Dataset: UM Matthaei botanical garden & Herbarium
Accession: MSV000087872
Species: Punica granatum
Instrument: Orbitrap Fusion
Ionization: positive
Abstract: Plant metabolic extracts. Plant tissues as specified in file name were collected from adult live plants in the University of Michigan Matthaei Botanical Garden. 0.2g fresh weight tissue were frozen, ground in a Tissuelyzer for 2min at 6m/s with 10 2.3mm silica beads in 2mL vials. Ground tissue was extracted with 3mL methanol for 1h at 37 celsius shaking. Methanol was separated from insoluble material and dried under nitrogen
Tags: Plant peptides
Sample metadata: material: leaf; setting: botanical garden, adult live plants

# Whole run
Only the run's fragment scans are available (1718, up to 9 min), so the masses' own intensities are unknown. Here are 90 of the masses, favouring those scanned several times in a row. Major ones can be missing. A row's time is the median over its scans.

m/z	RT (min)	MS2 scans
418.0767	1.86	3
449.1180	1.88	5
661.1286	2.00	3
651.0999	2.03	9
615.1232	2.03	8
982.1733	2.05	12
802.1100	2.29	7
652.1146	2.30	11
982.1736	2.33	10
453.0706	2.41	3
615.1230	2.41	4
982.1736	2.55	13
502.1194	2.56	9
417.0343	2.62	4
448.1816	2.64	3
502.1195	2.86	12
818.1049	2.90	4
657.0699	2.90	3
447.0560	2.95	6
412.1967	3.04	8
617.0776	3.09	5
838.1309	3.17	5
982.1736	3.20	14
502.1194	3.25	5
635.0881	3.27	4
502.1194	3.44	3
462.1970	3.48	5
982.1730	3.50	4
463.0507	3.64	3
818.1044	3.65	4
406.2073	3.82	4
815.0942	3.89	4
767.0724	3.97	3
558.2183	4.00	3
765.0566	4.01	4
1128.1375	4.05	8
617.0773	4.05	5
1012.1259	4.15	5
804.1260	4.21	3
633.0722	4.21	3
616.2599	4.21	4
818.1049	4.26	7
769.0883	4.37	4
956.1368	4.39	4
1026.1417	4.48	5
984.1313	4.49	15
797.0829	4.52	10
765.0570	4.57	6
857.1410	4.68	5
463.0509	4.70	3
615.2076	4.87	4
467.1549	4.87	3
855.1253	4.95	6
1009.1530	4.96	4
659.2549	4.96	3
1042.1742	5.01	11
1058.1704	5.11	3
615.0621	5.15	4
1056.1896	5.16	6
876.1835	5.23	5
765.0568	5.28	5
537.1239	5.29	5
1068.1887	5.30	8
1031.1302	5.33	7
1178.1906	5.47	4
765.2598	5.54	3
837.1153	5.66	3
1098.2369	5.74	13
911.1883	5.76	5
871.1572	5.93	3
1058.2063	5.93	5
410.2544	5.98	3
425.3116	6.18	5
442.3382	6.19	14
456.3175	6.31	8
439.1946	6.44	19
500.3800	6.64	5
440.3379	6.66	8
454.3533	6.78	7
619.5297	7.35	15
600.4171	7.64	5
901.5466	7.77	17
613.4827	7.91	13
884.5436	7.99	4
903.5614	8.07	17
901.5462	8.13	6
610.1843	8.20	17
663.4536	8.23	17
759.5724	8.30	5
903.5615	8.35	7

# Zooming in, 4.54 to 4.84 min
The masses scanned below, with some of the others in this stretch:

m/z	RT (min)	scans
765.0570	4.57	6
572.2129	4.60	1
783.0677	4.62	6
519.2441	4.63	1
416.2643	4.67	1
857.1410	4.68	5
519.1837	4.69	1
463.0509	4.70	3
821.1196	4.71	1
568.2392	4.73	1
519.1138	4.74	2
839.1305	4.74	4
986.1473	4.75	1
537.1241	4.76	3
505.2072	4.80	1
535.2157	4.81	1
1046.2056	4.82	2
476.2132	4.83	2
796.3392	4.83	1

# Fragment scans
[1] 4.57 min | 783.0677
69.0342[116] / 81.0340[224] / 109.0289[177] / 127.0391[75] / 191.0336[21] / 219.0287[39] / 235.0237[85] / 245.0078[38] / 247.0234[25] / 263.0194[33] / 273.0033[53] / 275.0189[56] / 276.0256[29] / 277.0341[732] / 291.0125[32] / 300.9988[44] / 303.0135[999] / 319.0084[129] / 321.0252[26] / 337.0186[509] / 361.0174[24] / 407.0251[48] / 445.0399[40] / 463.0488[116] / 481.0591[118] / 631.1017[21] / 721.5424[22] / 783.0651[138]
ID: C34H23O22+; most likely C34H22O22 as [M+H]+. No structure assigned. Likely class: Tannins.
Assigned peaks:
  m/z 69.0342 C4H5O+
  m/z 81.0340 C5H5O+
  m/z 109.0289 C6H5O2+
  m/z 235.0237 C11H7O6+
  m/z 275.0189 C13H7O7+
  m/z 277.0341 C13H9O7+
  m/z 337.0186 C14H9O10+
  m/z 407.0251 C17H11O12+
  m/z 463.0488 C20H15O13+
  m/z 783.0651 C34H23O22+ (precursor)

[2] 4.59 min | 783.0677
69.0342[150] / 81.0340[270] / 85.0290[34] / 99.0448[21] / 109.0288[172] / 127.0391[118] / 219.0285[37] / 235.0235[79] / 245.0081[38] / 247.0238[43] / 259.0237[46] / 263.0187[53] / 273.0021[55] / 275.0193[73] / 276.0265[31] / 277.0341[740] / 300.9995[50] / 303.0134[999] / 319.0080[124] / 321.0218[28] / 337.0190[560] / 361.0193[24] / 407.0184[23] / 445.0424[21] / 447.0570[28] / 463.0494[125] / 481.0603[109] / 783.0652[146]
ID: C34H23O22+; most likely C34H22O22 as [M+H]+. No structure assigned. Likely class: Tannins.
Assigned peaks:
  m/z 69.0342 C4H5O+
  m/z 81.0340 C5H5O+
  m/z 109.0288 C6H5O2+
  m/z 235.0235 C11H7O6+
  m/z 247.0238 C12H7O6+
  m/z 259.0237 C13H7O6+
  m/z 263.0187 C12H7O7+
  m/z 275.0193 C13H7O7+
  m/z 277.0341 C13H9O7+
  m/z 337.0190 C14H9O10+
  m/z 463.0494 C20H15O13+
  m/z 783.0652 C34H23O22+ (precursor)

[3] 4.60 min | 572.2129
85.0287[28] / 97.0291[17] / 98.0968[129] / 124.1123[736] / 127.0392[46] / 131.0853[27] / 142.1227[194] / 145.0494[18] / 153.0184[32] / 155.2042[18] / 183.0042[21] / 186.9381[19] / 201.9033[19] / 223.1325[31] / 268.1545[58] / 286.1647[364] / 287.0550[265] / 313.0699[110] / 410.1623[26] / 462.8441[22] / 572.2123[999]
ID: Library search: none. Formula candidates: C29H34NO11+ 0.64. Under C29H34NO11+: fragment formulas: 313.0699 C17H13O6+, 287.0550 C15H11O6+, 286.1647 C14H24NO5+, 268.1545 C14H22NO4+, 223.1325 C13H19O3+, 153.0184 C7H5O4+.

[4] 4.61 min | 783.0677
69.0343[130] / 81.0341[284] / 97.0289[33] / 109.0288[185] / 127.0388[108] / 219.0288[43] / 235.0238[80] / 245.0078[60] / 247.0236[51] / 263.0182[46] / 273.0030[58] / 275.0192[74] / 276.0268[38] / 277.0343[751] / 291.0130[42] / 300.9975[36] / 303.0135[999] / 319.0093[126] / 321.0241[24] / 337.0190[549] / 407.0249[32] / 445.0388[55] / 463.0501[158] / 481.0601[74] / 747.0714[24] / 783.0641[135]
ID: C34H23O22+; most likely C34H22O22 as [M+H]+. No structure assigned.
Assigned peaks:
  m/z 69.0343 C4H5O+
  m/z 81.0341 C5H5O+
  m/z 109.0288 C6H5O2+
  m/z 219.0288 C11H7O5+
  m/z 235.0238 C11H7O6+
  m/z 247.0236 C12H7O6+
  m/z 263.0182 C12H7O7+
  m/z 275.0192 C13H7O7+
  m/z 277.0343 C13H9O7+
  m/z 291.0130 C13H7O8+
  m/z 337.0190 C14H9O10+
  m/z 445.0388 C20H13O12+
  m/z 463.0501 C20H15O13+
  m/z 783.0641 C34H23O22+ (precursor)

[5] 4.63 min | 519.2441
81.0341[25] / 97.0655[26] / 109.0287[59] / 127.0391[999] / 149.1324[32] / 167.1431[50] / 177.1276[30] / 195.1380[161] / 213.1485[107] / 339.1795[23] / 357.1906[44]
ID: Best ion formula, uncertain: C24H39O12+. This spectrum alone may not be enough to confirm it.
Assigned peaks:
  m/z 109.0287 C6H5O2+
  m/z 167.1431 C11H19O+
  m/z 195.1380 C12H19O2+
  m/z 213.1485 C12H21O3+
  m/z 357.1906 C18H29O7+
Chance of each structure for C24H38O12 [M+H]+:
  O=C(OCCOCCOCCOCCO)c1ccc(C(=O)OCCOCCOCCOCCO)cc1 (21%)
  O=C(OCCOCCOCCOCCO)c1ccccc1C(=O)OCCOCCOCCOCCO (8%)
  other (71%)

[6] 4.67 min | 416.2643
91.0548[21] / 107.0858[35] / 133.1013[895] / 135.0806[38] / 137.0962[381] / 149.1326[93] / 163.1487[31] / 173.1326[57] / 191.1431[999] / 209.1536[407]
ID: Best ion formula, uncertain: C21H38NO7+.
Assigned peaks:
  m/z 133.1013 C10H13+
  m/z 137.0962 C9H13O+
  m/z 149.1326 C11H17+
  m/z 173.1326 C13H17+
  m/z 191.1431 C13H19O+
  m/z 209.1536 C13H21O2+

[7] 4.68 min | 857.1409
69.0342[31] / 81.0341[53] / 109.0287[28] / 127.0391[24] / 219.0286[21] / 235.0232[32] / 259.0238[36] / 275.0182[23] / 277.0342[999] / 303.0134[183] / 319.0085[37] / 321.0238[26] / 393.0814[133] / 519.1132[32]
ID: C38H33O23+; most likely C38H32O23 as [M+H]+. No structure assigned.
Assigned peaks:
  m/z 81.0341 C5H5O+
  m/z 277.0342 C13H9O7+
  m/z 393.0814 C18H17O10+

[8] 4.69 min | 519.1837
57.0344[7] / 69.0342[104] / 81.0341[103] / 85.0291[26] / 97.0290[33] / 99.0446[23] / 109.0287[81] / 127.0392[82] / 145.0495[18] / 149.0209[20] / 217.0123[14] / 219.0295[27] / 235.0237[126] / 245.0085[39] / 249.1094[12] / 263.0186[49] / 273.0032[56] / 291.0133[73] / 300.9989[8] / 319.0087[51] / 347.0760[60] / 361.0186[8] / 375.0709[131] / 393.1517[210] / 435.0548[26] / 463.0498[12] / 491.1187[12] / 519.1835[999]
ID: Best ion formula, uncertain: C24H32NaO11+.
Assigned peaks:
  m/z 69.0342 C4H5O+
  m/z 81.0341 C5H5O+
  m/z 85.0291 C4H5O2+
  m/z 97.0290 C5H5O2+
  m/z 99.0446 C5H7O2+
  m/z 109.0287 C6H5O2+
  m/z 145.0495 C6H9O4+
  m/z 149.0209 C6H6NaO3+
  m/z 219.0295 C11H7O5+
  m/z 235.0237 C11H7O6+
  m/z 249.1094 C12H18NaO4+
  m/z 263.0186 C12H7O7+
  m/z 291.0133 C13H7O8+
  m/z 375.0709 C16H16NaO9+
  m/z 393.1517 C18H26NaO8+
  m/z 519.1835 C24H32NaO11+ (precursor)

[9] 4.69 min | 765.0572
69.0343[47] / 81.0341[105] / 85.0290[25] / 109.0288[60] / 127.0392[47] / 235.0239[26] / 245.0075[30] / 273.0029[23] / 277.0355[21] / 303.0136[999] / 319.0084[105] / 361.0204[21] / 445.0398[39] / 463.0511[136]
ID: Ion formula C34H21O21+; adduct and structure open. Likely class: Tannins.
Assigned peaks:
  m/z 69.0343 C4H5O+
  m/z 81.0341 C5H5O+
  m/z 109.0288 C6H5O2+

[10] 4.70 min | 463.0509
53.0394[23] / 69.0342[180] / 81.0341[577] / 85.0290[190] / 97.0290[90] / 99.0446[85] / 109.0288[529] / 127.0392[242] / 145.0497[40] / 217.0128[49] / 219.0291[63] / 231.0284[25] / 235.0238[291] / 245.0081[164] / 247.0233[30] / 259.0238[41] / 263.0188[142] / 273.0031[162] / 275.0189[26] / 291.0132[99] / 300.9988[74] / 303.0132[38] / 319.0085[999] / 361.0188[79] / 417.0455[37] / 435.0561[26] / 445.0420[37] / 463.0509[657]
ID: Ion formula C20H15O13+; adduct and structure open.
Assigned peaks:
  m/z 69.0342 C4H5O+
  m/z 81.0341 C5H5O+
  m/z 85.0290 C4H5O2+
  m/z 97.0290 C5H5O2+
  m/z 99.0446 C5H7O2+
  m/z 109.0288 C6H5O2+
  m/z 219.0291 C11H7O5+
  m/z 235.0238 C11H7O6+
  m/z 259.0238 C13H7O6+
  m/z 263.0188 C12H7O7+
  m/z 291.0132 C13H7O8+
  m/z 361.0188 C16H9O10+
  m/z 463.0509 C20H15O13+ (precursor)

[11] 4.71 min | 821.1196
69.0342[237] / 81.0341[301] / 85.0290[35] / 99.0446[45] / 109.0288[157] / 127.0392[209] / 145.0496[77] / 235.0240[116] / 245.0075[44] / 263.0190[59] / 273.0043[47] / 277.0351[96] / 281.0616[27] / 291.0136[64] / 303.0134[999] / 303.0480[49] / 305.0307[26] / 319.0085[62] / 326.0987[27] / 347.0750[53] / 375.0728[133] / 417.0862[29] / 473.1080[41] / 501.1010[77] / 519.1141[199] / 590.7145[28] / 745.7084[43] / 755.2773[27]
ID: Comes out with scan 7, and the two masses fit one molecule, C38H32O23, as [M+H]+ there and [M+H-2H2O]+ here. That would make the ion C38H29O21+.
Assigned peaks:
  m/z 69.0342 C4H5O+
  m/z 81.0341 C5H5O+
  m/z 99.0446 C5H7O2+
  m/z 109.0288 C6H5O2+
  m/z 145.0496 C6H9O4+
  m/z 235.0240 C11H7O6+
  m/z 263.0190 C12H7O7+
  m/z 277.0351 C13H9O7+
  m/z 291.0136 C13H7O8+
  m/z 347.0750 C17H15O8+
  m/z 375.0728 C18H15O9+
  m/z 473.1080 C23H21O11+
  m/z 501.1010 C24H21O12+

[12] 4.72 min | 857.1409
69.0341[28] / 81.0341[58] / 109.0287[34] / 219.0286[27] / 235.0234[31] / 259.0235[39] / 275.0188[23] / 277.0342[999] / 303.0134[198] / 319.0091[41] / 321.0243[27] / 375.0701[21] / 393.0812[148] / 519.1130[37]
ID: C38H33O23+; most likely C38H32O23 as [M+H]+. No structure assigned.
Assigned peaks:
  m/z 81.0341 C5H5O+
  m/z 277.0342 C13H9O7+
  m/z 393.0812 C18H17O10+

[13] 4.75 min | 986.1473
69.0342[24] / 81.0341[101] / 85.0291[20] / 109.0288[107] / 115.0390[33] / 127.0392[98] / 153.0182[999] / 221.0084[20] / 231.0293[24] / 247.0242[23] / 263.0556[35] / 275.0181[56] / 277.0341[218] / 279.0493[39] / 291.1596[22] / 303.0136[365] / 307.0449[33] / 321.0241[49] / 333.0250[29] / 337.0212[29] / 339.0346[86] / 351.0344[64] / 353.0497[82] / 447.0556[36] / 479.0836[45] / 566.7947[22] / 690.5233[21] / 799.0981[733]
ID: C42H36NO27+; most likely C42H32O27 as [M+NH4]+. No structure assigned. Likely class: Tannins.
Assigned peaks:
  m/z 81.0341 C5H5O+
  m/z 109.0288 C6H5O2+
  m/z 153.0182 C7H5O4+
  m/z 275.0181 C13H7O7+
  m/z 277.0341 C13H9O7+
  m/z 321.0241 C14H9O9+
  m/z 339.0346 C14H11O10+
  m/z 351.0344 C15H11O10+
  m/z 353.0497 C15H13O10+
  m/z 799.0981 C35H27O22+

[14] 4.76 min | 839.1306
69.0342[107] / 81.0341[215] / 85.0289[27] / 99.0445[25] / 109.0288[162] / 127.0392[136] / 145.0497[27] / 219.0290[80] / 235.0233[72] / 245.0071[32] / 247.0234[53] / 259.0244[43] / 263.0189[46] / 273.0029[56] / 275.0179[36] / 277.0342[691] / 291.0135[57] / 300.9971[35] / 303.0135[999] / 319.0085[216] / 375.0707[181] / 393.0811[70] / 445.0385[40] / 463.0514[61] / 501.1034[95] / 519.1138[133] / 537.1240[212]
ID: C38H31O22+; most likely C38H30O22 as [M+H]+. No structure assigned. Likely class: Tannins.
Assigned peaks:
  m/z 69.0342 C4H5O+
  m/z 81.0341 C5H5O+
  m/z 109.0288 C6H5O2+
  m/z 219.0290 C11H7O5+
  m/z 235.0233 C11H7O6+
  m/z 247.0234 C12H7O6+
  m/z 259.0244 C13H7O6+
  m/z 263.0189 C12H7O7+
  m/z 277.0342 C13H9O7+
  m/z 291.0135 C13H7O8+
  m/z 375.0707 C18H15O9+
  m/z 393.0811 C18H17O10+
  m/z 463.0514 C20H15O13+
  m/z 501.1034 C24H21O12+
  m/z 519.1138 C24H23O13+

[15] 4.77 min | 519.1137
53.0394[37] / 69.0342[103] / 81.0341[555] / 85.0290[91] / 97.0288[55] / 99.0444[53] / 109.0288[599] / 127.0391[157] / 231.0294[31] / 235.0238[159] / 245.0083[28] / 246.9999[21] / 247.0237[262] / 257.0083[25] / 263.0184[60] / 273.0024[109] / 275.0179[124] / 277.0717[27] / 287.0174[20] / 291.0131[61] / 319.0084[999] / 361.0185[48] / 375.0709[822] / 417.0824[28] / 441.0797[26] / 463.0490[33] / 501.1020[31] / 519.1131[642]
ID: Ion formula C24H23O13+; adduct and structure open.
Assigned peaks:
  m/z 69.0342 C4H5O+
  m/z 81.0341 C5H5O+
  m/z 85.0290 C4H5O2+
  m/z 97.0288 C5H5O2+
  m/z 99.0444 C5H7O2+
  m/z 109.0288 C6H5O2+
  m/z 235.0238 C11H7O6+
  m/z 247.0237 C12H7O6+
  m/z 263.0184 C12H7O7+
  m/z 275.0179 C13H7O7+
  m/z 291.0131 C13H7O8+
  m/z 361.0185 C16H9O10+
  m/z 375.0709 C18H15O9+
  m/z 519.1131 C24H23O13+ (precursor)

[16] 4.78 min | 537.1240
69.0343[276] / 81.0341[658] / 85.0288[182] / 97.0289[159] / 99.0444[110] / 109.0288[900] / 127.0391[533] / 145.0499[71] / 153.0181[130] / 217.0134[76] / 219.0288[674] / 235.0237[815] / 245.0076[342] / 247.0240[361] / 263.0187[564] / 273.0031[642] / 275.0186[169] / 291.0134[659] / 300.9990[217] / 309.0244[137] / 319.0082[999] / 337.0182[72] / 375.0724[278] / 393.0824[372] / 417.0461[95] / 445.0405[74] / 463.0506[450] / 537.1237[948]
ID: Best ion formula, uncertain: C24H25O14+.
Assigned peaks:
  m/z 69.0343 C4H5O+
  m/z 81.0341 C5H5O+
  m/z 85.0288 C4H5O2+
  m/z 97.0289 C5H5O2+
  m/z 99.0444 C5H7O2+
  m/z 109.0288 C6H5O2+
  m/z 145.0499 C6H9O4+
  m/z 153.0181 C7H5O4+
  m/z 219.0288 C11H7O5+
  m/z 235.0237 C11H7O6+
  m/z 247.0240 C12H7O6+
  m/z 263.0187 C12H7O7+
  m/z 275.0186 C13H7O7+
  m/z 291.0134 C13H7O8+
  m/z 309.0244 C13H9O9+
  m/z 337.0182 C14H9O10+
  m/z 375.0724 C18H15O9+
  m/z 393.0824 C18H17O10+
  m/z 417.0461 C19H13O11+
  m/z 463.0506 C20H15O13+ (loss of C4H10O)
  m/z 537.1237 C24H25O14+ (precursor)

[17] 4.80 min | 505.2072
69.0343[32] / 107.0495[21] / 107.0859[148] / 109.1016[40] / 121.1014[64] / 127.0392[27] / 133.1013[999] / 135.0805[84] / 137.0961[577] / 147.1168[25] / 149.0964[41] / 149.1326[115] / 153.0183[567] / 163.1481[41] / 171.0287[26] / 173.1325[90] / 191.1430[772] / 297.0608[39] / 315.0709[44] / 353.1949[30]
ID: Tentatively CC1=CC(=O)CC(C)(C)C1C=CC(C)OC1OC(COC(=O)c2cc(O)c(O)c(O)c2)C(O)C(O)C1O or a related isomer (C26H34O11, [M+H-H2O]+). Likely class: Fatty Acyls.
Assigned peaks:
  m/z 107.0859 C8H11+
  m/z 121.1014 C9H13+
  m/z 133.1013 C10H13+
  m/z 135.0805 C9H11O+
  m/z 137.0961 C9H13O+
  m/z 149.0964 C10H13O+
  m/z 149.1326 C11H17+
  m/z 153.0183 C7H5O4+
  m/z 163.1481 C12H19+
  m/z 173.1325 C13H17+
  m/z 191.1430 C13H19O+
  m/z 315.0709 C13H15O9+
Chance of each structure for C26H34O11 [M+H-H2O]+:
  CC1=CC(=O)CC(C)(C)C1C=CC(C)OC1OC(COC(=O)c2cc(O)c(O)c(O)c2)C(O)C(O)C1O (18%)
  other (82%)

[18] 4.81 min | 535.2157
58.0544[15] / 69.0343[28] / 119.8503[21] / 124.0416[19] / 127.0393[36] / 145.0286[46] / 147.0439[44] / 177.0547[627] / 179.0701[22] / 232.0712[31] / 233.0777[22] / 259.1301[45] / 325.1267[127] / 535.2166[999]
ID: Best ion formula, uncertain: C22H40KO12+. Another ion of the same compound would help confirm this.
Assigned peaks:
  m/z 69.0343 C4H5O+
  m/z 145.0286 C9H5O2+
  m/z 147.0439 C9H7O2+
  m/z 177.0547 C10H9O3+
  m/z 259.1301 C11H24KO4+
  m/z 535.2166 C22H40KO12+ (precursor)

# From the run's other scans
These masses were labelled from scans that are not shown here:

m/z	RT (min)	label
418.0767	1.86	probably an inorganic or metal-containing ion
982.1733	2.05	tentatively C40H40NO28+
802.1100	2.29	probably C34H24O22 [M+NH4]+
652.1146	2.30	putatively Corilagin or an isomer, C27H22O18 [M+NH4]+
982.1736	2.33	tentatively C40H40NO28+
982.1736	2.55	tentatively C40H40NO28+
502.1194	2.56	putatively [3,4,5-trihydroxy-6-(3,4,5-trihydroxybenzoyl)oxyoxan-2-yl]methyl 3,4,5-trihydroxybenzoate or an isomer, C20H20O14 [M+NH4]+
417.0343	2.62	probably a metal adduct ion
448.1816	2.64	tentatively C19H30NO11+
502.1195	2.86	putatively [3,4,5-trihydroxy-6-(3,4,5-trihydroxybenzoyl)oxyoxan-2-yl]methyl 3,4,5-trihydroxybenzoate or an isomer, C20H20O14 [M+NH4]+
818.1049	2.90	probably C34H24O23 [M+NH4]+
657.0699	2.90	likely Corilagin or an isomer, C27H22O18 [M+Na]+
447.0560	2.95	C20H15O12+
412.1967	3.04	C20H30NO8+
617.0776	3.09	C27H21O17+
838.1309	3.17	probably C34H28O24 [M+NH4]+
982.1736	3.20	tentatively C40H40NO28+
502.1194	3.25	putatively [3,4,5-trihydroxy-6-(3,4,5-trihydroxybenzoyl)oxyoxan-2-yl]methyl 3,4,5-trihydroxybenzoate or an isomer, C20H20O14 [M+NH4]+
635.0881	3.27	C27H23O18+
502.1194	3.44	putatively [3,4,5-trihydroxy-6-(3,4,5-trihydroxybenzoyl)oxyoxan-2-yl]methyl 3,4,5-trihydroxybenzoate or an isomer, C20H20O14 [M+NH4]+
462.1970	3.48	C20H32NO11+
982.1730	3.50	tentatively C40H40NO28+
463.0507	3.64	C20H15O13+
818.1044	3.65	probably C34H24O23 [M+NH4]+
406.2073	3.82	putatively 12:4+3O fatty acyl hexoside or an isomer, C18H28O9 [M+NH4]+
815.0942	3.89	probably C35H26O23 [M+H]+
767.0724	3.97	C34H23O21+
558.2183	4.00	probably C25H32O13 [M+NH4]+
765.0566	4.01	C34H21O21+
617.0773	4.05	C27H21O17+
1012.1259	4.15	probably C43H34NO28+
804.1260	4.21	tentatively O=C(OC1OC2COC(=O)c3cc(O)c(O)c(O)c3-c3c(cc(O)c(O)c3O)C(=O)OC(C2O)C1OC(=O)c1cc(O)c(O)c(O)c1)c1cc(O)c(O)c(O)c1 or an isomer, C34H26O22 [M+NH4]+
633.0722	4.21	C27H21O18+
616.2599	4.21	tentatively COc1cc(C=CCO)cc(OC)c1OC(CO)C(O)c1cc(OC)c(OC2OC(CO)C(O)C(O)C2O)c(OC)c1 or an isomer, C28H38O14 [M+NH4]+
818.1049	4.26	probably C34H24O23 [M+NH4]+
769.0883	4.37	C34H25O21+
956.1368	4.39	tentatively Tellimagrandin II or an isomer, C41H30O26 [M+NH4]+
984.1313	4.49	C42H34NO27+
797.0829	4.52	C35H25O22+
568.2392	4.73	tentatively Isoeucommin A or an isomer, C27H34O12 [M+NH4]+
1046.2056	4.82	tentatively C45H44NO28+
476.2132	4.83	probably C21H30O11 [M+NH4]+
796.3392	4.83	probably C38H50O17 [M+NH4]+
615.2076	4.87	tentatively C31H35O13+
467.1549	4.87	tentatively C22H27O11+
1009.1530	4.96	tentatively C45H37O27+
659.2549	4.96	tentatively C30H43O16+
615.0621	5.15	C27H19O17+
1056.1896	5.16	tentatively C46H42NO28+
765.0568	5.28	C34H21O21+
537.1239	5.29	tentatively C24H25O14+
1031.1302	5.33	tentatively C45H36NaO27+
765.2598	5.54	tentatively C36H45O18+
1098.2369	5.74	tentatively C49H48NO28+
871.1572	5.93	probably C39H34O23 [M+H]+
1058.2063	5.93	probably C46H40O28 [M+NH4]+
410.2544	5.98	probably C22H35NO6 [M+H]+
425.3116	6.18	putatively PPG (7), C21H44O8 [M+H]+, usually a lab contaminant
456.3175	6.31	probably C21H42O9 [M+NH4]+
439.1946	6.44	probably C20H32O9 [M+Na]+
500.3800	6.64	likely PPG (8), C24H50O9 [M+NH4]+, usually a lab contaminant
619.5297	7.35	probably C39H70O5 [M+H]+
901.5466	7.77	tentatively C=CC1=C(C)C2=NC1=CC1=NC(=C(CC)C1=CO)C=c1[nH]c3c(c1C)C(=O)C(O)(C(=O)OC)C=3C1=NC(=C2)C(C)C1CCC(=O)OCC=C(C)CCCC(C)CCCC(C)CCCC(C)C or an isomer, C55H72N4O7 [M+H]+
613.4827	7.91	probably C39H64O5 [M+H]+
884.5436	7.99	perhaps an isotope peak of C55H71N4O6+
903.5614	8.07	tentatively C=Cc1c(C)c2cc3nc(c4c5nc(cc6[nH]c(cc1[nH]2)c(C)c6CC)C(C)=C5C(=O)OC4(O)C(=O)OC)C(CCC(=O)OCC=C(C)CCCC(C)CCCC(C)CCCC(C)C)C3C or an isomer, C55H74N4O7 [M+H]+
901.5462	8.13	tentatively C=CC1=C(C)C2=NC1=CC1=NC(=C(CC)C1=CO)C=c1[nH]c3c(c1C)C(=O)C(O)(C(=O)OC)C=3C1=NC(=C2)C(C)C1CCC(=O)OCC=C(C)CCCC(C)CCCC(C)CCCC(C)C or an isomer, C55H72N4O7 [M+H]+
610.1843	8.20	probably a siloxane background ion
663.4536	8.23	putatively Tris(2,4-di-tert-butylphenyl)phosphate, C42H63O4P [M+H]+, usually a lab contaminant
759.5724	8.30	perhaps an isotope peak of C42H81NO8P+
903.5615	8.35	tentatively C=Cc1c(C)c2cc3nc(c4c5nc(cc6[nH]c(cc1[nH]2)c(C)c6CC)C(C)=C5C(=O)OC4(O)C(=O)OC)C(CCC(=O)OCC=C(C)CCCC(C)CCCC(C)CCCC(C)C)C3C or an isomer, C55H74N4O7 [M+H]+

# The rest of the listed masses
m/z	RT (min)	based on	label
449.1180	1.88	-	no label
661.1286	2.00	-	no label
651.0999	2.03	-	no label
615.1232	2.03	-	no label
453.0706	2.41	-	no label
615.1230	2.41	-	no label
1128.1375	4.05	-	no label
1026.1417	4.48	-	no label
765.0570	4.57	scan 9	C34H21O21+
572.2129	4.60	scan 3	no label
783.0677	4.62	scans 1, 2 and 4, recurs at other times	probably C34H22O22 [M+H]+ (perhaps background, or a peak's tail)
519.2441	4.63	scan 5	tentatively C24H39O12+
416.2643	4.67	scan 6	tentatively C21H38NO7+
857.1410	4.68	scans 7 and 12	probably C38H32O23 [M+H]+
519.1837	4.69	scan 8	tentatively C24H32NaO11+
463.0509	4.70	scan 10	C20H15O13+
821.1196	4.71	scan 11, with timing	probably [M+H-2H2O]+ of the molecule that gives 857.1410 (C38H32O23)
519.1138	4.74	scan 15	C24H23O13+
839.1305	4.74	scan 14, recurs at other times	probably C38H30O22 [M+H]+ (perhaps background, or a peak's tail)
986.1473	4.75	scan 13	probably C42H32O27 [M+NH4]+
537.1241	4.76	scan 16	tentatively C24H25O14+
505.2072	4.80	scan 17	tentatively CC1=CC(=O)CC(C)(C)C1C=CC(C)OC1OC(COC(=O)c2cc(O)c(O)c(O)c2)C(O)C(O)C1O or an isomer, C26H34O11 [M+H-H2O]+
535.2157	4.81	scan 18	tentatively C22H40KO12+
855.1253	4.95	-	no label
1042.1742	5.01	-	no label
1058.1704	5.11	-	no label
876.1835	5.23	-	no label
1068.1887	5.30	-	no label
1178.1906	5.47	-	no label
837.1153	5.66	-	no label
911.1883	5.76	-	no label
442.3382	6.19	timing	probably [M+NH4]+ of the molecule that gives 425.3116 (putatively PPG (7)), usually a lab contaminant
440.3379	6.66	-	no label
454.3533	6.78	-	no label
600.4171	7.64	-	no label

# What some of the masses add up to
- At 4.68 min, 2 masses probably come from one molecule, C38H32O23: 857.1410 [M+H]+ and 821.1196 [M+H-2H2O]+.
- At 6.18 min, 2 masses probably come from one molecule, putatively PPG (7) (C21H44O8), usually a lab contaminant: 425.3116 [M+H]+ and 442.3382 [M+NH4]+.